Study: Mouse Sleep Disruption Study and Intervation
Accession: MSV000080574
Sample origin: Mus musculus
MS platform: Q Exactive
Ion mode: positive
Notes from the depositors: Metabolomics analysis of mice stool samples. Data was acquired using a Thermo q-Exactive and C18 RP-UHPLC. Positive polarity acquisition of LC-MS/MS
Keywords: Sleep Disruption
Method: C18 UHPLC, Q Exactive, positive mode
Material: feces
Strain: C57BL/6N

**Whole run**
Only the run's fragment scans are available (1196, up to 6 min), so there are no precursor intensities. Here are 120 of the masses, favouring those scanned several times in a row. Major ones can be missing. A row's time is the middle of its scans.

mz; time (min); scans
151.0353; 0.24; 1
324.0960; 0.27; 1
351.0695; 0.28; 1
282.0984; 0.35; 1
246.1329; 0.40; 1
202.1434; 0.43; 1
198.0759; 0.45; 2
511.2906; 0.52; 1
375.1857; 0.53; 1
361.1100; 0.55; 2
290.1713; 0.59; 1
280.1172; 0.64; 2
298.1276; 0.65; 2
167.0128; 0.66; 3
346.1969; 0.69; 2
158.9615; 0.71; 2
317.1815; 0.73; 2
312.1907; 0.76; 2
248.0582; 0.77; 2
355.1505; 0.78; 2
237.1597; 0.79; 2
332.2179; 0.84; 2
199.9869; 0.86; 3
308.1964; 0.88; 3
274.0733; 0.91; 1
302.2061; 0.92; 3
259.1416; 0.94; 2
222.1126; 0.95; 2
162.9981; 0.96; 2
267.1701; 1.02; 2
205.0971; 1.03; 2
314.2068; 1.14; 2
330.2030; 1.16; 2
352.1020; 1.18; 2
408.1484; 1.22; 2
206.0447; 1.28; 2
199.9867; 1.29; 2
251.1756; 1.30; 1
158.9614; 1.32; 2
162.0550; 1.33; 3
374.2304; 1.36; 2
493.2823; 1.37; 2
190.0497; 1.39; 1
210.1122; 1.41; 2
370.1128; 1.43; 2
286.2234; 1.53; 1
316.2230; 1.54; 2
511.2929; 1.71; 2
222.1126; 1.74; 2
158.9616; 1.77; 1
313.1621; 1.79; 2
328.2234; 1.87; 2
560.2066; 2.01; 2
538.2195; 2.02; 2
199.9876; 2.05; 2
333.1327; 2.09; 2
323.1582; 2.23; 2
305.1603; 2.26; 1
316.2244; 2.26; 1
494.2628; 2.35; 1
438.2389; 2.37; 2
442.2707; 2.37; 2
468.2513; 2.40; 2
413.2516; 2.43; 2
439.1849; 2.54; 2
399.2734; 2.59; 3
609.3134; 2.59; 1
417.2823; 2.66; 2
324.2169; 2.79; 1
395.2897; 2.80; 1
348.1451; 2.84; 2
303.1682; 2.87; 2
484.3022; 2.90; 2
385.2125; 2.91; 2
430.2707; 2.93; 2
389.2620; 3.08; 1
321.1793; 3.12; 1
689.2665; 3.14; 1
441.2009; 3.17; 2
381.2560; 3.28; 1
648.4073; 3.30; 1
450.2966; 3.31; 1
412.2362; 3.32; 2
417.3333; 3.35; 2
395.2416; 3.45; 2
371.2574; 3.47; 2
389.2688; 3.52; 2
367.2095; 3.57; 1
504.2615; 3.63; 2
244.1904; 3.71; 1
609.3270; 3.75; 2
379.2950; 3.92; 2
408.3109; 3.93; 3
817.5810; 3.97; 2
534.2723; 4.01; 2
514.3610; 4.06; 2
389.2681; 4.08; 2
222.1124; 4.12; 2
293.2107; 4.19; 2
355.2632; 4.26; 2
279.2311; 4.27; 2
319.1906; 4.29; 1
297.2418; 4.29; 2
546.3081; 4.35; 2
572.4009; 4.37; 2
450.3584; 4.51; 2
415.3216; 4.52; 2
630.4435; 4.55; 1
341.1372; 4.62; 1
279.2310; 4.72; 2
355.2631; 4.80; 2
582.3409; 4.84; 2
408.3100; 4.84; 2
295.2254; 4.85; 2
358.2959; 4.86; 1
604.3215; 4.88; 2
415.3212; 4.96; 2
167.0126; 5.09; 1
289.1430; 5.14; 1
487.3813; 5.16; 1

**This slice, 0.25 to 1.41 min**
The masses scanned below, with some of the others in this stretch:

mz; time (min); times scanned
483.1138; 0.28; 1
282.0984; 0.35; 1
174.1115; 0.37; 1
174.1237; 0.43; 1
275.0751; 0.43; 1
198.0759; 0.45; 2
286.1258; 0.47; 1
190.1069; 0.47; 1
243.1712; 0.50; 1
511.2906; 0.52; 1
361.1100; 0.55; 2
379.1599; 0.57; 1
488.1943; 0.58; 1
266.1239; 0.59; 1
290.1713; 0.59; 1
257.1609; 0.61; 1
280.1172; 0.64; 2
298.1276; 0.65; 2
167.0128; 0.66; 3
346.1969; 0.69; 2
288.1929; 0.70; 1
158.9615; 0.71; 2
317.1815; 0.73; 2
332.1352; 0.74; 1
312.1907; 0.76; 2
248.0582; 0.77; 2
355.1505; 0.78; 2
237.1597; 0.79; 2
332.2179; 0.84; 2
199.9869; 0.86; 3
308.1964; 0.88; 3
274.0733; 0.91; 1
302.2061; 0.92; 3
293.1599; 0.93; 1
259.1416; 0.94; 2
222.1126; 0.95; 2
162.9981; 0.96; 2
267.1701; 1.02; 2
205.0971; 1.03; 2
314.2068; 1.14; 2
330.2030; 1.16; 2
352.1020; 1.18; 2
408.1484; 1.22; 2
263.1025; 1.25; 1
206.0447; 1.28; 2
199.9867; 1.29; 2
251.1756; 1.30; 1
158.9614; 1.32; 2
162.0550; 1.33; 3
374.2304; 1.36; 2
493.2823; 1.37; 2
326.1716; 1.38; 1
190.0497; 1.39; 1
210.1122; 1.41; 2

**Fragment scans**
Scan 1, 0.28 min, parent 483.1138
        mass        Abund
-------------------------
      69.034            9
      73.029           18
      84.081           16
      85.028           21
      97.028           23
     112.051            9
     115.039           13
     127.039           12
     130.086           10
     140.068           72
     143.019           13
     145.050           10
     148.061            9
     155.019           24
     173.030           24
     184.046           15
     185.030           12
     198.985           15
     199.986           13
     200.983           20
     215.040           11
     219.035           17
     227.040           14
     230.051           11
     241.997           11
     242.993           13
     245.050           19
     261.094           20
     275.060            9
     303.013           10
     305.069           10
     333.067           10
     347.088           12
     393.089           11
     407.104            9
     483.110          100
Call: Small ions: 115.039 C5H7O3+, 85.028 C4H5O2+, 84.081 C5H10N+, 73.029 C3H5O2+, 69.034 C4H5O+. Often a marker: 84.081 (lysine or pipecolate immonium); isomers are possible.

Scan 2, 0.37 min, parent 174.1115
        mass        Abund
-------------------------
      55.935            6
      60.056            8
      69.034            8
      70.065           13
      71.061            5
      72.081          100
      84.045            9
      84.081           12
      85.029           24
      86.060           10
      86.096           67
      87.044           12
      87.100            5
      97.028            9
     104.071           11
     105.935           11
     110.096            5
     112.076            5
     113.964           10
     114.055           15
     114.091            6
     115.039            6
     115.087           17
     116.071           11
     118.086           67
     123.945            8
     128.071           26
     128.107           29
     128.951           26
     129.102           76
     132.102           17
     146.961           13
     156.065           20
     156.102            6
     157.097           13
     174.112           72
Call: C8H16NO3+; most likely C8H15NO3 as [M+H]+. No structure assigned.
Peak assignments:
  174.112 = precursor
  156.102 = C8H14NO2+ (H2O lost)
  132.102 = C6H14NO2+ (C2H2O lost)
  128.107 = C7H14NO+ (CH2O2 lost)
  128.071 = C6H10NO2+ (C2H6O lost)
  118.086 = C5H12NO2+ (C3H4O lost)
  116.071 = C5H10NO2+ (C3H6O lost)
  115.039 = C5H7O3+ (C3H9N lost)
  114.091 = C6H12NO+ (C2H4O2 lost)
  114.055 = C5H8NO2+ (C3H8O lost)
  112.076 = C6H10NO+ (C2H6O2 lost)
  110.096 = C7H12N+ (CH2O2 + H2O lost)
  104.071 = C4H10NO2+ (C4H6O lost)
  97.028 = C5H5O2+
  87.044 = C4H7O2+ (C4H9NO lost)
  86.096 = C5H12N+ (C3H4O3 lost)
  86.060 = C4H8NO+ (C4H8O2 lost)
  85.029 = C4H5O2+ (C4H11NO lost)
  84.081 = C5H10N+ (C3H6O3 lost)
  84.045 = C4H6NO+ (C4H10O2 lost)
  72.081 = C4H10N+
  70.065 = C4H8N+
  69.034 = C4H5O+

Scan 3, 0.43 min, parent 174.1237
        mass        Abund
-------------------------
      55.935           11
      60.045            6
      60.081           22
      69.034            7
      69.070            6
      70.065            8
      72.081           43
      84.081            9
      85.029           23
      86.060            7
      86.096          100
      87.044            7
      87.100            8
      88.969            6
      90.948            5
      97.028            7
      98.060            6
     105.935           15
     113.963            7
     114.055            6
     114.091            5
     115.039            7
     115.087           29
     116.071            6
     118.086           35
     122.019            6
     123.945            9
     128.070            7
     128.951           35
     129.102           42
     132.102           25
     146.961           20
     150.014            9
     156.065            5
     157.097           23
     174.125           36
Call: C7H16N3O2+; most likely C7H15N3O2 as [M+H]+. No structure assigned.
Chance of each structure for C7H15N3O2 [M+H]+:
  CN=C(NC)NCCCC(=O)O (in silico), p=12%
  something else, p=88%
Peak assignments:
  174.125 = precursor
  157.097 = C7H13N2O2+ (NH3 lost)
  132.102 = C6H14NO2+ (CH2N2 lost)
  129.102 = C6H13N2O+ (CH3NO lost)
  128.070 = C6H10NO2+ (CH6N2 lost)
  118.086 = C5H12NO2+ (C2H4N2 lost)
  116.071 = C5H10NO2+ (C2H6N2 lost)
  115.087 = C5H11N2O+ (C2H5NO lost)
  114.091 = C6H12NO+ (CH4N2O lost)
  114.055 = C5H8NO2+ (C2H8N2 lost)
  98.060 = C5H8NO+ (C2H8N2O lost)
  87.044 = C4H7O2+ (C3H9N3 lost)
  86.096 = C5H12N+ (C2H4N2O2 lost)
  86.060 = C4H8NO+ (C3H8N2O lost)
  85.029 = C4H5O2+ (C3H11N3 lost)
  84.081 = C5H10N+ (C2H6N2O2 lost)
  72.081 = C4H10N+
  70.065 = C4H8N+
  69.070 = C5H9+
  69.034 = C4H5O+
  60.081 = C3H10N+
  60.045 = C2H6NO+

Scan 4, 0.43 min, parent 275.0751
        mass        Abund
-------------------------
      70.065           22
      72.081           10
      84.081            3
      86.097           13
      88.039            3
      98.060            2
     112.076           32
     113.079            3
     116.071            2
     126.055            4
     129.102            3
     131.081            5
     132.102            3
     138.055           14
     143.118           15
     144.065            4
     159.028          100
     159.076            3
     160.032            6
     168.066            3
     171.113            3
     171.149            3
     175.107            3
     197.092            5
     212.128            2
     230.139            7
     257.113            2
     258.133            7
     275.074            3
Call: C10H12N4NaO4+; most likely C10H12N4O4 as [M+Na]+. No structure assigned.
Chance of each structure for C10H12N4O4 [M+Na]+:
  Deoxyinosine, O=c1[nH]cnc2c1ncn2C1CC(O)C(CO)O1, p=28%
  something else, p=72%
Peak assignments:
  275.074 = precursor
  159.028 = C5H4N4NaO+
  138.055 = C7H8NO2+
  112.076 = C6H10NO+
  72.081 = C4H10N+
  70.065 = C4H8N+

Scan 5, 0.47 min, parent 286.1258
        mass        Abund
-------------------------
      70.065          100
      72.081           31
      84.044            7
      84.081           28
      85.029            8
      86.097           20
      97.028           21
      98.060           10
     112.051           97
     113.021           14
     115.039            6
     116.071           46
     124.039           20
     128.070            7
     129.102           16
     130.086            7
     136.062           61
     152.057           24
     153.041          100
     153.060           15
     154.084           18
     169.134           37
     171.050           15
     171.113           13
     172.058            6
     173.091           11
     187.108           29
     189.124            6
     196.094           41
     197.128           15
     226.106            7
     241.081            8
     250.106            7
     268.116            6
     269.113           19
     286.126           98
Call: Ion formula C11H21NNaO6+; adduct and structure open. Another ion of the same compound would help confirm this.
Peak assignments:
  286.126 = precursor
  268.116 = C11H19NNaO5+ (H2O lost)
  226.106 = C9H17NNaO4+ (C2H4O2 lost)
  196.094 = C8H15NNaO3+ (C3H6O3 lost)
  172.058 = C5H11NNaO4+
  154.084 = C6H13NNaO2+
  130.086 = C6H12NO2+
  128.070 = C6H10NO2+
  124.039 = C6H6NO2+
  116.071 = C5H10NO2+
  115.039 = C5H7O3+
  113.021 = C3H6NaO3+
  98.060 = C5H8NO+
  97.028 = C5H5O2+
  86.097 = C5H12N+
  85.029 = C4H5O2+
  84.081 = C5H10N+
  84.044 = C4H6NO+
  72.081 = C4H10N+
  70.065 = C4H8N+

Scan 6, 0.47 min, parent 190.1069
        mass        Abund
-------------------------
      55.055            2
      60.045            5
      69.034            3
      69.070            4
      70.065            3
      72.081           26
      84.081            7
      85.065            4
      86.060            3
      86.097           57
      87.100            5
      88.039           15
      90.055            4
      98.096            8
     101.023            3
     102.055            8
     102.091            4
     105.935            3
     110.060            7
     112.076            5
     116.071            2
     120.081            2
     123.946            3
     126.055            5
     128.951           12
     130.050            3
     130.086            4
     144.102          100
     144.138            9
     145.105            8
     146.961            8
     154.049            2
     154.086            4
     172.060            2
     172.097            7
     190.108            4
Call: Ion formula C8H16NO4+; adduct and structure open. Class: Carboxylic acids and derivatives.
Peak assignments:
  190.108 = precursor
  172.097 = C8H14NO3+ (H2O lost)
  144.102 = C7H14NO2+ (CH2O2 lost)
  130.086 = C6H12NO2+ (C2H4O2 lost)
  126.055 = C6H8NO2+
  112.076 = C6H10NO+ (C2H6O3 lost)
  110.060 = C6H8NO+
  102.091 = C5H12NO+ (C3H4O3 lost)
  102.055 = C4H8NO2+ (C4H8O2 lost)
  98.096 = C6H12N+ (C2H4O4 lost)
  88.039 = C3H6NO2+
  86.097 = C5H12N+
  84.081 = C5H10N+
  72.081 = C4H10N+
  60.045 = C2H6NO+

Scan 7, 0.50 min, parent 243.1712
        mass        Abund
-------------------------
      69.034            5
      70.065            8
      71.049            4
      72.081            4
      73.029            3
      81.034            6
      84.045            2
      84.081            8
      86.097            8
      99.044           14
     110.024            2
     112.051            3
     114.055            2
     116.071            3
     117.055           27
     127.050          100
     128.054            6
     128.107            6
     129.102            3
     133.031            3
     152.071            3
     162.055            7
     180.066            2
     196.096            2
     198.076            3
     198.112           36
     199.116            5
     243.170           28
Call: Ion formula C12H23N2O3+; adduct and structure open.
Peak assignments:
  243.170 = precursor
  198.112 = C10H16NO3+ (C2H7N lost)
  128.107 = C7H14NO+
  127.050 = C5H7N2O2+
  117.055 = C5H9O3+
  99.044 = C5H7O2+
  86.097 = C5H12N+
  84.081 = C5H10N+
  81.034 = C5H5O+
  72.081 = C4H10N+
  70.065 = C4H8N+
  69.034 = C4H5O+

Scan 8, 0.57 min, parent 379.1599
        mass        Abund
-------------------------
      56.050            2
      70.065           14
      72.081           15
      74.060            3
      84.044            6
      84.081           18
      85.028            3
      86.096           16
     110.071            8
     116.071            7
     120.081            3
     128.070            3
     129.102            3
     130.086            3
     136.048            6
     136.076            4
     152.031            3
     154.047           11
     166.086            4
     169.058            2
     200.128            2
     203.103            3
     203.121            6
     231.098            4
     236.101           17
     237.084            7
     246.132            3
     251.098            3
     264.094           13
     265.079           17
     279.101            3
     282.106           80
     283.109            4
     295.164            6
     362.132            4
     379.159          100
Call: C15H24N4NaO6+; most likely C15H24N4O6 as [M+Na]+. No structure assigned.
Peak assignments:
  379.159 = precursor
  362.132 = C15H21N3NaO6+ (NH3 lost)
  282.106 = C10H17N3NaO5+ (C5H7NO lost)
  265.079 = C10H14N2NaO5+
  264.094 = C10H15N3NaO4+
  251.098 = C7H15N4O6+
  236.101 = C9H15N3NaO3+
  231.098 = C9H15N2O5+
  203.103 = C8H15N2O4+
  166.086 = C9H12NO2+
  154.047 = C5H9NNaO3+
  136.076 = C8H10NO+
  136.048 = C4H7N3NaO+
  120.081 = C8H10N+
  116.071 = C5H10NO2+
  110.071 = C5H8N3+
  86.096 = C5H12N+
  84.081 = C5H10N+
  84.044 = C4H6NO+
  72.081 = C4H10N+
  70.065 = C4H8N+

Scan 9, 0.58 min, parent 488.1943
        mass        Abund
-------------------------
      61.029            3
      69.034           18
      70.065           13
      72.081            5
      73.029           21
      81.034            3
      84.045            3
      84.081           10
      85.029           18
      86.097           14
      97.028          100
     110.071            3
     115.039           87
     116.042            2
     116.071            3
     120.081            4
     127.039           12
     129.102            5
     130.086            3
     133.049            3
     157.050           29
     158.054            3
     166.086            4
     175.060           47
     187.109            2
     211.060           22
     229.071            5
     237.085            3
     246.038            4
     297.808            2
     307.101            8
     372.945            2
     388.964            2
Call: C18H34NO14+; most likely C18H30O14 as [M+NH4]+. No structure assigned.
Peak assignments:
  307.101 = C12H19O9+
  229.071 = C10H13O6+
  211.060 = C10H11O5+
  175.060 = C7H11O5+
  157.050 = C7H9O4+
  127.039 = C6H7O3+
  115.039 = C5H7O3+
  97.028 = C5H5O2+
  85.029 = C4H5O2+
  73.029 = C3H5O2+
  69.034 = C4H5O+

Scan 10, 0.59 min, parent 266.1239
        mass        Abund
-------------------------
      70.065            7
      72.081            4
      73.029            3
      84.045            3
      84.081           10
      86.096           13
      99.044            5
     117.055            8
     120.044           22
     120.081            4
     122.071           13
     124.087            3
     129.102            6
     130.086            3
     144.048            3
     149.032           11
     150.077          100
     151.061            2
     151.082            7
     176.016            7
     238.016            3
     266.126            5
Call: C11H16N5O3+; most likely C11H15N5O3 as [M+H]+. No structure assigned. Class: Purine nucleosides.
Peak assignments:
  266.126 = precursor
  150.077 = C6H8N5+
  149.032 = C5H3N5O+•
  129.102 = C6H13N2O+
  122.071 = C6H8N3+
  120.044 = C7H6NO+
  117.055 = C5H9O3+
  99.044 = C5H7O2+
  86.096 = C5H12N+
  84.081 = C5H10N+
  72.081 = C4H10N+
  70.065 = C4H8N+

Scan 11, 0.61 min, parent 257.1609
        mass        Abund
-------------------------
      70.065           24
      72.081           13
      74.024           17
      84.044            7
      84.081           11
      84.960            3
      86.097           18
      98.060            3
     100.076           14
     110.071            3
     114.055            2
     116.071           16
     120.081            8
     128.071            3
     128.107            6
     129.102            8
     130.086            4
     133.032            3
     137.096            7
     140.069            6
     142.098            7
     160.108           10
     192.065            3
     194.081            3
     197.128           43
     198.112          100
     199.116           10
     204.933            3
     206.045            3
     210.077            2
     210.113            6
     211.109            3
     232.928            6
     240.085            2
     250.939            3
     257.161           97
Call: C11H21N4O3+; most likely C11H20N4O3 as [M+H]+. No structure assigned.
Chance of each structure for C11H20N4O3 [M+H]+:
  N=C(N)NCCCCC(=O)N1CCCC1C(=O)O (in silico), p=12%
  something else, p=88%
Peak assignments:
  257.161 = precursor
  198.112 = C10H16NO3+ (CH5N3 lost)
  197.128 = C10H17N2O2+ (CH4N2O lost)
  160.108 = C6H14N3O2+ (C5H7NO lost)
  142.098 = C6H12N3O+
  137.096 = C9H13O+
  129.102 = C6H13N2O+
  128.107 = C7H14NO+
  120.081 = C8H10N+
  116.071 = C5H10NO2+
  100.076 = C5H10NO+
  86.097 = C5H12N+
  84.081 = C5H10N+
  84.044 = C4H6NO+
  74.024 = C2H4NO2+
  72.081 = C4H10N+
  70.065 = C4H8N+

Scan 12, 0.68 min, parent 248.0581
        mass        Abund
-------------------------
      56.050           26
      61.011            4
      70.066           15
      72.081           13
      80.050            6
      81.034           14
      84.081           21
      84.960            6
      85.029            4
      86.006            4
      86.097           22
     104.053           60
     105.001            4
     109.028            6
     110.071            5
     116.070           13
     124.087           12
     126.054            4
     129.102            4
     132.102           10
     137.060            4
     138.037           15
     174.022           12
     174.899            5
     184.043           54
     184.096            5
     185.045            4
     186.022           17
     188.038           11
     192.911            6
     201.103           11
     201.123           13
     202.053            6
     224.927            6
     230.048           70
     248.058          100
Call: C9H14NO5S+; most likely C9H13NO5S as [M+H]+. No structure assigned. Class: Carboxylic acids and derivatives.
Chance of each structure for C9H13NO5S [M+H]+:
  CSCCC(NC(=O)C=CC(=O)O)C(=O)O, p=21%
  something else, p=79%
Peak assignments:
  248.058 = precursor
  230.048 = C9H12NO4S+ (H2O lost)
  202.053 = C8H12NO3S+ (CH2O2 lost)
  188.038 = C7H10NO3S+ (C2H4O2 lost)
  186.022 = C7H8NO3S+ (C2H6O2 lost)
  184.096 = C9H14NO3+ (O2S lost)
  184.043 = C8H10NO2S+ (CH2O2 + H2O lost)
  174.022 = C6H8NO3S+ (C3H6O2 lost)
  138.037 = C7H8NS+
  137.060 = C8H9O2+
  132.102 = C6H14NO2+
  126.054 = C6H8NO2+
  116.070 = C5H10NO2+
  109.028 = C6H5O2+
  105.001 = C3H5O2S+
  104.053 = C4H10NS+
  86.097 = C5H12N+
  86.006 = C3H4NS+
  85.029 = C4H5O2+
  84.081 = C5H10N+
  81.034 = C5H5O+
  80.050 = C5H6N+
  72.081 = C4H10N+
  70.066 = C4H8N+
  61.011 = C2H5S+
  56.050 = C3H6N+

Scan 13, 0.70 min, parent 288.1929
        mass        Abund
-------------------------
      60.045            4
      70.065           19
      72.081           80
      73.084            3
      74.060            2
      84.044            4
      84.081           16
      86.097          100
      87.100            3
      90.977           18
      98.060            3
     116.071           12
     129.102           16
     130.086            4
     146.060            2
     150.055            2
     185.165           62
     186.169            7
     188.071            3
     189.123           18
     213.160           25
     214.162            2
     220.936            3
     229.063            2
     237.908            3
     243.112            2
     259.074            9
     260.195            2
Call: [M+H]+ of C13H25N3O4; a weak lead is Ile-Val-Gly, CCC(C)C(N)C(=O)NC(C(=O)NCC(=O)O)C(C)C or something close to it. Class: Polypeptides.
Chance of each structure for C13H25N3O4 [M+H]+:
  Ile-Val-Gly, CCC(C)C(N)C(=O)NC(C(=O)NCC(=O)O)C(C)C, p=43%
  Val-Ile-Gly, CCC(C)C(NC(=O)C(N)C(C)C)C(=O)NCC(=O)O, p=4%
  something else, p=53%
Peak assignments:
  213.160 = C11H21N2O2+ (C2H5NO2 lost)
  189.123 = C8H17N2O3+ (C5H9NO lost)
  185.165 = C10H21N2O+
  129.102 = C6H13N2O+
  116.071 = C5H10NO2+
  86.097 = C5H12N+
  84.081 = C5H10N+
  72.081 = C4H10N+
  70.065 = C4H8N+

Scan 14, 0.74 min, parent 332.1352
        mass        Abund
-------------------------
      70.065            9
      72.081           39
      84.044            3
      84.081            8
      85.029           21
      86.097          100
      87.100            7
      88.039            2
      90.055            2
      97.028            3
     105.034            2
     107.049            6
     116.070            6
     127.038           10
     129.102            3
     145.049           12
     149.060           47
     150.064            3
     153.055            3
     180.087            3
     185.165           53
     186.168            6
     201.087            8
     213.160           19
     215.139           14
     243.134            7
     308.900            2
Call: Ion formula C14H22NO8+; adduct and structure open.
Peak assignments:
  149.060 = C9H9O2+
  145.049 = C6H9O4+
  127.038 = C6H7O3+
  107.049 = C7H7O+
  85.029 = C4H5O2+

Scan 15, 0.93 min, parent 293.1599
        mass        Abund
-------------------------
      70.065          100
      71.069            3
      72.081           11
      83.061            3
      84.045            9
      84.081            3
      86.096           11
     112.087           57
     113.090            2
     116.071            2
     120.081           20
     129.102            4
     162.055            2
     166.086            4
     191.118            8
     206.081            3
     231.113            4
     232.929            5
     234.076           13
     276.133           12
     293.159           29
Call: Formula C14H20N4O3 ([M+H]+), rings plus double bonds: 7. No structure assigned.
Peak assignments:
  293.159 = precursor
  276.133 = C14H18N3O3+ (NH3 lost)
  191.118 = C11H15N2O+
  129.102 = C6H13N2O+
  120.081 = C8H10N+
  112.087 = C5H10N3+
  86.096 = C5H12N+
  84.045 = C4H6NO+
  72.081 = C4H10N+
  70.065 = C4H8N+

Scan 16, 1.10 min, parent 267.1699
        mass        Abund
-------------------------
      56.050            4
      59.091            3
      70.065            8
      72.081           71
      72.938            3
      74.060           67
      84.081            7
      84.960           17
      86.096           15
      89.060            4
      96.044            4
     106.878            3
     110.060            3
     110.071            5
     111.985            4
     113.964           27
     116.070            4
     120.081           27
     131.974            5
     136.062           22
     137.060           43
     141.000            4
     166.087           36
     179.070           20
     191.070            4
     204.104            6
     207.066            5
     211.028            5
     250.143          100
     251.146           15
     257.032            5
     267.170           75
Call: C14H23N2O3+; most likely C14H22N2O3 as [M+H]+. No structure assigned.
Chance of each structure for C14H22N2O3 [M+H]+:
  COc1cc(CCC(=O)NCCCCN)ccc1O, p=51%
  COc1ccc(CCC(=O)NCCCCN)cc1O (in silico), p=4%
  something else, p=45%
Peak assignments:
  267.170 = precursor
  250.143 = C14H20NO3+ (NH3 lost)
  179.070 = C10H11O3+ (C4H12N2 lost)
  166.087 = C9H12NO2+
  137.060 = C8H9O2+
  120.081 = C8H10N+
  116.070 = C5H10NO2+
  96.044 = C5H6NO+
  86.096 = C5H12N+
  84.081 = C5H10N+
  74.060 = C3H8NO+
  72.081 = C4H10N+
  70.065 = C4H8N+

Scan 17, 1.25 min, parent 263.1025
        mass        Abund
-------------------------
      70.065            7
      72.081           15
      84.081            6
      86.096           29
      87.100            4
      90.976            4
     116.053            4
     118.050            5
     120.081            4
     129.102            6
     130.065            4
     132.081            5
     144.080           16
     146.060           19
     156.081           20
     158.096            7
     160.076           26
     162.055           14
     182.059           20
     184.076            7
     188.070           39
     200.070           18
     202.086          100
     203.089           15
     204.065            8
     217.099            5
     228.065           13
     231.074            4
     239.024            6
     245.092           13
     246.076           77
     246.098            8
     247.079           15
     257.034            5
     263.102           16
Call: C13H15N2O4+; most likely C13H14N2O4 as [M+H]+. No structure assigned.
Chance of each structure for C13H14N2O4 [M+H]+:
  2-(1H-indol-3-ylmethylamino)butanedioic acid, O=C(O)CC(NCc1c[nH]c2ccccc12)C(=O)O, p=10%
  something else, p=90%
Peak assignments:
  263.102 = precursor
  246.076 = C13H12NO4+ (NH3 lost)
  245.092 = C13H13N2O3+ (H2O lost)
  228.065 = C13H10NO3+ (H2O + NH3 lost)
  204.065 = C11H10NO3+ (C2H5NO lost)
  202.086 = C12H12NO2+ (CH3NO2 lost)
  200.070 = C12H10NO2+ (CH5NO2 lost)
  188.070 = C11H10NO2+ (C2H5NO2 lost)
  184.076 = C12H10NO+ (CH5NO3 lost)
  182.059 = C12H8NO+
  162.055 = C9H8NO2+
  160.076 = C10H10NO+
  158.096 = C11H12N+
  156.081 = C11H10N+
  146.060 = C9H8NO+
  144.080 = C10H10N+
  132.081 = C9H10N+
  130.065 = C9H8N+
  120.081 = C8H10N+
  118.050 = C4H8NO3+
  84.081 = C5H10N+
  72.081 = C4H10N+
  70.065 = C4H8N+

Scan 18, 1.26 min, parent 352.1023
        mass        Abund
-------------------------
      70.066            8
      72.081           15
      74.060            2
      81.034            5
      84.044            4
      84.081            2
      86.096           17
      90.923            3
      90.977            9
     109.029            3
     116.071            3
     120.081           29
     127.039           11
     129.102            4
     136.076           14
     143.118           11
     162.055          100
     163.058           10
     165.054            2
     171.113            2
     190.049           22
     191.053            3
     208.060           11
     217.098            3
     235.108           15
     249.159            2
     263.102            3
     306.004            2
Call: Ion formula C16H18NO8+; adduct and structure open.
Peak assignments:
  208.060 = C10H10NO4+
  190.049 = C10H8NO3+
  162.055 = C9H8NO2+
  136.076 = C8H10NO+
  127.039 = C6H7O3+
  120.081 = C8H10N+
  86.096 = C5H12N+
  81.034 = C5H5O+
  72.081 = C4H10N+
  70.066 = C4H8N+

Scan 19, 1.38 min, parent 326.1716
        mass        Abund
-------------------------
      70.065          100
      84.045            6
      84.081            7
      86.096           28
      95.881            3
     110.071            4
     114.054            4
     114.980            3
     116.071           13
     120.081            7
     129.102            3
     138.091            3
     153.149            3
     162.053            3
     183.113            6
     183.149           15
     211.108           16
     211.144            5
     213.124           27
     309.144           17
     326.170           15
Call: C15H24N3O5+; most likely C15H23N3O5 as [M+H]+. No structure assigned.
Peak assignments:
  326.170 = precursor
  309.144 = C15H21N2O5+ (NH3 lost)
  213.124 = C10H17N2O3+
  211.144 = C11H19N2O2+
  211.108 = C10H15N2O3+
  183.149 = C10H19N2O+
  183.113 = C9H15N2O2+
  120.081 = C8H10N+
  116.071 = C5H10NO2+
  110.071 = C5H8N3+
  86.096 = C5H12N+
  84.081 = C5H10N+
  84.045 = C4H6NO+
  70.065 = C4H8N+

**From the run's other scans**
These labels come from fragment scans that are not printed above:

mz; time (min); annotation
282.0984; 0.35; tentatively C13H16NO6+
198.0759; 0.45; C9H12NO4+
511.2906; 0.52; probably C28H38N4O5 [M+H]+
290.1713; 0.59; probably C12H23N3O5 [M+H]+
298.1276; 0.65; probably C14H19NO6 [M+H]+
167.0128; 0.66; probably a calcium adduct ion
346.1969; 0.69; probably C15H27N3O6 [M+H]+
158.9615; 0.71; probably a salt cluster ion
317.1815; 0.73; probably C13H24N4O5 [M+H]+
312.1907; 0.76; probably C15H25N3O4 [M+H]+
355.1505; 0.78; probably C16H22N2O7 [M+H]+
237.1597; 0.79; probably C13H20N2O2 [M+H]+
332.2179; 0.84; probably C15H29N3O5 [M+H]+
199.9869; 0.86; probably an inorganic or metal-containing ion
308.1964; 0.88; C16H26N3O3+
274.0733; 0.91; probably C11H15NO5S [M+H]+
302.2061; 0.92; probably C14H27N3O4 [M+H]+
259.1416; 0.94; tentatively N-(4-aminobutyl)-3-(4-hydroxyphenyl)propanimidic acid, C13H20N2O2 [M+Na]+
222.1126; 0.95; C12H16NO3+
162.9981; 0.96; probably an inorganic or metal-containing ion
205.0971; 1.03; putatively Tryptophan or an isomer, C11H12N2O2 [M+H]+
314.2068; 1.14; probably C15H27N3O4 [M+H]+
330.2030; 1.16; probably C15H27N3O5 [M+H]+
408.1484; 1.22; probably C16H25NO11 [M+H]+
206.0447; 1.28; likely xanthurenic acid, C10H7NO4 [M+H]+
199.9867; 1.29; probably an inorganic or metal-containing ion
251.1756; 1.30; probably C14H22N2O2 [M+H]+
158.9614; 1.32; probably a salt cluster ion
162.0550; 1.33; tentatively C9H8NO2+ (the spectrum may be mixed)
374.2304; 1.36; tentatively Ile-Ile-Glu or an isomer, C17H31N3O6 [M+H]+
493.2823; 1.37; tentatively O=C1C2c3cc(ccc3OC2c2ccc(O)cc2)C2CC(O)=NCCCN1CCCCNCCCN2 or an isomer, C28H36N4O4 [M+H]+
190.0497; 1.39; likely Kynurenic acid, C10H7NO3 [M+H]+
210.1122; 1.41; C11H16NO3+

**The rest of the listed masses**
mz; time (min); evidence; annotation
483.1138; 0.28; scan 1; not assigned
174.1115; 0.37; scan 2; probably C8H15NO3 [M+H]+
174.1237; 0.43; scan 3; probably C7H15N3O2 [M+H]+
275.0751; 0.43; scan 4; probably C10H12N4O4 [M+Na]+
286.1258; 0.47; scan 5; probably C11H21NNaO6+
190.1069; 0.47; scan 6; C8H16NO4+
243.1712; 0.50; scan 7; C12H23N2O3+
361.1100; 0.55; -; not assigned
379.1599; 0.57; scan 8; probably C15H24N4O6 [M+Na]+
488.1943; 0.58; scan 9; probably C18H30O14 [M+NH4]+
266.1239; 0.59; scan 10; probably C11H15N5O3 [M+H]+
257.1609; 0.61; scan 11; probably C11H20N4O3 [M+H]+
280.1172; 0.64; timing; probably [M+H-H2O]+ of the molecule that gives 298.1276 (C14H19NO6)
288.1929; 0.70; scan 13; tentatively Ile-Val-Gly or an isomer, C13H25N3O4 [M+H]+
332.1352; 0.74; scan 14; C14H22NO8+
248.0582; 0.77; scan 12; probably C9H13NO5S [M+H]+
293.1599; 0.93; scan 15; probably C14H20N4O3 [M+H]+
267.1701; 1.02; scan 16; probably C14H22N2O3 [M+H]+
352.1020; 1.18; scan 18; C16H18NO8+
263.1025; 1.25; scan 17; probably C13H14N2O4 [M+H]+
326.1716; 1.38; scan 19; probably C15H23N3O5 [M+H]+

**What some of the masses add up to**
- At 0.65 min, 2 masses probably come from one molecule, C14H19NO6: 298.1276 [M+H]+ and 280.1172 [M+H-H2O]+.